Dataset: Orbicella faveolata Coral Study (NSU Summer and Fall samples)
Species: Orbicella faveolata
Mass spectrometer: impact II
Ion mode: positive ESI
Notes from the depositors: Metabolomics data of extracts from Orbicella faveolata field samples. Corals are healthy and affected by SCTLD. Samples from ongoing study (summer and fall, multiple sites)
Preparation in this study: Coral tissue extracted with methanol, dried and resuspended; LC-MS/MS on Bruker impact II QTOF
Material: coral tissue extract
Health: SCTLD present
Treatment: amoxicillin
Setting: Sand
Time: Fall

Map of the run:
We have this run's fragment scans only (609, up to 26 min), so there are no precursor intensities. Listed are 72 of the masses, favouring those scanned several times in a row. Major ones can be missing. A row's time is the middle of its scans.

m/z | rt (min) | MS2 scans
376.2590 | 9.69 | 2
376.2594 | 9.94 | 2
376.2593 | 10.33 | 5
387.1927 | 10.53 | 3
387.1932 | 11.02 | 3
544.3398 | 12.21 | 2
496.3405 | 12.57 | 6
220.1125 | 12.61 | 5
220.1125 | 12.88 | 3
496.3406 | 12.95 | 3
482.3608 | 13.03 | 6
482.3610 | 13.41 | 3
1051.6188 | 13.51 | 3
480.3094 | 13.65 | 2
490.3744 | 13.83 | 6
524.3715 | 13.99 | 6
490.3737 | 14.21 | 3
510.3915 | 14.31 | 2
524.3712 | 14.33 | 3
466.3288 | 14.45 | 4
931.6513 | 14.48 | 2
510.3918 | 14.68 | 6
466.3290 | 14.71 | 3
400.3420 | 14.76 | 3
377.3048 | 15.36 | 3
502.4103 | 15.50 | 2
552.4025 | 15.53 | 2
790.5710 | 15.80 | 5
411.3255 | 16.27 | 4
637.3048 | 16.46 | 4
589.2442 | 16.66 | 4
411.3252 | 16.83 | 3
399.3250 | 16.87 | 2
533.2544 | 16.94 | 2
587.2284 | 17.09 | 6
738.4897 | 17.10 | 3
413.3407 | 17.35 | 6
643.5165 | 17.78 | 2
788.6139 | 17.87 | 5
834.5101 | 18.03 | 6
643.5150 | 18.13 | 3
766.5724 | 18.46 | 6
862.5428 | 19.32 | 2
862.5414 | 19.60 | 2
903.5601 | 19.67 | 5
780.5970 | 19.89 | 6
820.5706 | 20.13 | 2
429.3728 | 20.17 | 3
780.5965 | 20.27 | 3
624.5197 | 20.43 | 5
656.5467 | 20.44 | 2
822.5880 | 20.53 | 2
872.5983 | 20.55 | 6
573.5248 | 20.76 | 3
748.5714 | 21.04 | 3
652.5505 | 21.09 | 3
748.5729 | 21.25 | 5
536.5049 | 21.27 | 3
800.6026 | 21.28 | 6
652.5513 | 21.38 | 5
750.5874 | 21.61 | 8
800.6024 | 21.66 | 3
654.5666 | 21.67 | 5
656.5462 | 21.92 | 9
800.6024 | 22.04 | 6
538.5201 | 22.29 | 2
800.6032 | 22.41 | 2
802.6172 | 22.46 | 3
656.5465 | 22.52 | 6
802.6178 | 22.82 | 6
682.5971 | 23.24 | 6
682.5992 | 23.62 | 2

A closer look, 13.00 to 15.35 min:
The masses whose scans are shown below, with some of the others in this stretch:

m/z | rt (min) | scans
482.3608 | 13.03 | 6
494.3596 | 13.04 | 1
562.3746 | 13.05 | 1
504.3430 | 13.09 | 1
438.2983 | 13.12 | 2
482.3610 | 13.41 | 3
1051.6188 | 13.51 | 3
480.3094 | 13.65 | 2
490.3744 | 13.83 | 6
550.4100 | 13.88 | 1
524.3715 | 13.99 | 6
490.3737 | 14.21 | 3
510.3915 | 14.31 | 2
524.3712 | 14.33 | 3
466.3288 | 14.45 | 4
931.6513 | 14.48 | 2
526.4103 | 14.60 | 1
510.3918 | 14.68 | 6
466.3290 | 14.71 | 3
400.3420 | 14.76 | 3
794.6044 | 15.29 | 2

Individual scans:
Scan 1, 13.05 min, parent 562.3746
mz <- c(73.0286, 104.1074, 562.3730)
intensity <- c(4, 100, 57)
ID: Tentatively LDGCC 22:6, CCC=CCC=CCC=CCC=CCC=CCC=CCCC(=O)OCC(O)COC(OCC[N+](C)(C)C)C(=O)[O-] or a related isomer (C32H51NO7, [M+H]+). This scan alone may not settle the call.
Peak assignments:
  104.1074 C5H14NO+
  562.3730 C32H52NO7+ (precursor)

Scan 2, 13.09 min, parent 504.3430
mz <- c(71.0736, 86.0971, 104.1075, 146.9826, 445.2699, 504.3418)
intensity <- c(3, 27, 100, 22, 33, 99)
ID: A weak lead: LPC O-16:0, C24H52NO6P, [M+Na]+.
Peak assignments:
  86.0971 C5H12N+
  104.1075 C5H14NO+
  146.9826 C2H5NaO4P+
  445.2699 C21H43NaO6P+
  504.3418 C24H52NNaO6P+ (precursor)

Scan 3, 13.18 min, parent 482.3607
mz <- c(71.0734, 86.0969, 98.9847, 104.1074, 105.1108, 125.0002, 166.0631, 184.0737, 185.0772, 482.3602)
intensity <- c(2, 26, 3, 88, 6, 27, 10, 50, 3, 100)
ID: Appears at about the same time as scan 2, and the two masses fit one molecule, C24H52NO6P, as [M+Na]+ there and [M+H]+ here. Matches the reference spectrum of LPC O-16:0: C24H52NO6P, ion [M+H]+.
Peak assignments:
  86.0969 C5H12N+
  98.9847 H4O4P+
  104.1074 C5H14NO+
  125.0002 C2H6O4P+
  166.0631 C5H13NO3P+
  184.0737 C5H15NO4P+
  482.3602 C24H53NO6P+ (precursor)

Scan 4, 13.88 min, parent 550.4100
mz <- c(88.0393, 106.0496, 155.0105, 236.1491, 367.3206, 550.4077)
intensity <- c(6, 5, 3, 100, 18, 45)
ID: Candidate ion formulas, none certain: C32H56NO6+, score 0.79. Assuming C32H56NO6+: fragment formulas: 367.3206 C23H43O3+, 236.1491 C10H22NO5+. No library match.

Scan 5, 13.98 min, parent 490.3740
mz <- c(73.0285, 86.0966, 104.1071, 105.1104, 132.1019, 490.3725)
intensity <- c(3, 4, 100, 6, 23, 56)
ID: [M+H]+ of C26H51NO7; probably LDGCC 16:0, CCCCCCCCCCCCCCCC(=O)OCC(O)COC(OCC[N+](C)(C)C)C(=O)[O-] or a near isomer.
Peak assignments:
  86.0966 C5H12N+
  104.1071 C5H14NO+
  132.1019 C6H14NO2+
  490.3725 C26H52NO7+ (precursor)

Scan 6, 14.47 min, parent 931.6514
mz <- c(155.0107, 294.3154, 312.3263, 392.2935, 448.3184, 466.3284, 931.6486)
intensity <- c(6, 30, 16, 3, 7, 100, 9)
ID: Ion formula probably C46H97N2O12P2+.
Peak assignments:
  155.0107 C3H8O5P+
  294.3154 C20H40N+
  312.3263 C20H42NO+
  448.3184 C23H47NO5P+
  466.3284 C23H49NO6P+
  931.6486 C46H97N2O12P2+ (precursor)

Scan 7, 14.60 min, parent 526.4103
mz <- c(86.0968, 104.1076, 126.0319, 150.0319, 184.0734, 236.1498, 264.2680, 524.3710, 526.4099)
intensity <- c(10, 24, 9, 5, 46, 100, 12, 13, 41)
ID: Low-mass fragments fit 104.1076 C5H14NO+, 86.0968 C5H12N+. No confident formula. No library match.

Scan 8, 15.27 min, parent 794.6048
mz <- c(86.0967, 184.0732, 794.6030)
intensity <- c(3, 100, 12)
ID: Ion C46H85NO7P+, likely [M+H]+ of C46H84NO7P; structure open.
Peak assignments:
  184.0732 C5H15NO4P+
  794.6030 C46H85NO7P+ (precursor)

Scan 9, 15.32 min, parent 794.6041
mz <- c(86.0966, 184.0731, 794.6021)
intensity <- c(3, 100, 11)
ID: Ion C46H85NO7P+, likely [M+H]+ of C46H84NO7P; structure open.
Peak assignments:
  184.0731 C5H15NO4P+
  794.6021 C46H85NO7P+ (precursor)

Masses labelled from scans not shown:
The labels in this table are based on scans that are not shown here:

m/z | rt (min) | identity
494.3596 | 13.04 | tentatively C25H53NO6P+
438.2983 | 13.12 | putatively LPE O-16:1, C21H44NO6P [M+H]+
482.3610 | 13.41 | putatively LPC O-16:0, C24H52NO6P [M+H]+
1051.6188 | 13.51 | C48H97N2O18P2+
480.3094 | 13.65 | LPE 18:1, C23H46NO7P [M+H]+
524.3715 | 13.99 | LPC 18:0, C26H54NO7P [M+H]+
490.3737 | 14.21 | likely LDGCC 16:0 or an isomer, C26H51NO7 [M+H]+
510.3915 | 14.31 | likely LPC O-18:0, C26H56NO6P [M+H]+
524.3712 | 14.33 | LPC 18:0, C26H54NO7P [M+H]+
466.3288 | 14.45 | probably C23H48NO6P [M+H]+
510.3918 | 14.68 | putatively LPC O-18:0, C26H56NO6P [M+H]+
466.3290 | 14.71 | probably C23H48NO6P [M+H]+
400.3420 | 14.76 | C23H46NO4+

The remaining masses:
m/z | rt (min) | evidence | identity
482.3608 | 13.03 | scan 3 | putatively LPC O-16:0, C24H52NO6P [M+H]+
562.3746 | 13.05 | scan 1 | tentatively LDGCC 22:6 or an isomer, C32H51NO7 [M+H]+
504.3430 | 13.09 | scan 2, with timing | probably [M+Na]+ of the molecule that gives 482.3608 (putatively LPC O-16:0)
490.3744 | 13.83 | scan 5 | likely LDGCC 16:0 or an isomer, C26H51NO7 [M+H]+
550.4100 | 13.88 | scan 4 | unlabelled
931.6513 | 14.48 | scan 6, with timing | probably [2M+H]+ of the molecule that gives 466.3288 (C23H48NO6P)
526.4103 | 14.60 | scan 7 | unlabelled
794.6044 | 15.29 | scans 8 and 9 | probably C46H84NO7P [M+H]+

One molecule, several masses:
- At 13.03 min, 2 masses probably come from one molecule, putatively LPC O-16:0 (C24H52NO6P): 482.3608 [M+H]+ and 504.3430 [M+Na]+.
- At 14.45 min, 2 masses probably come from one molecule, C23H48NO6P: 466.3288 [M+H]+ and 931.6513 [2M+H]+.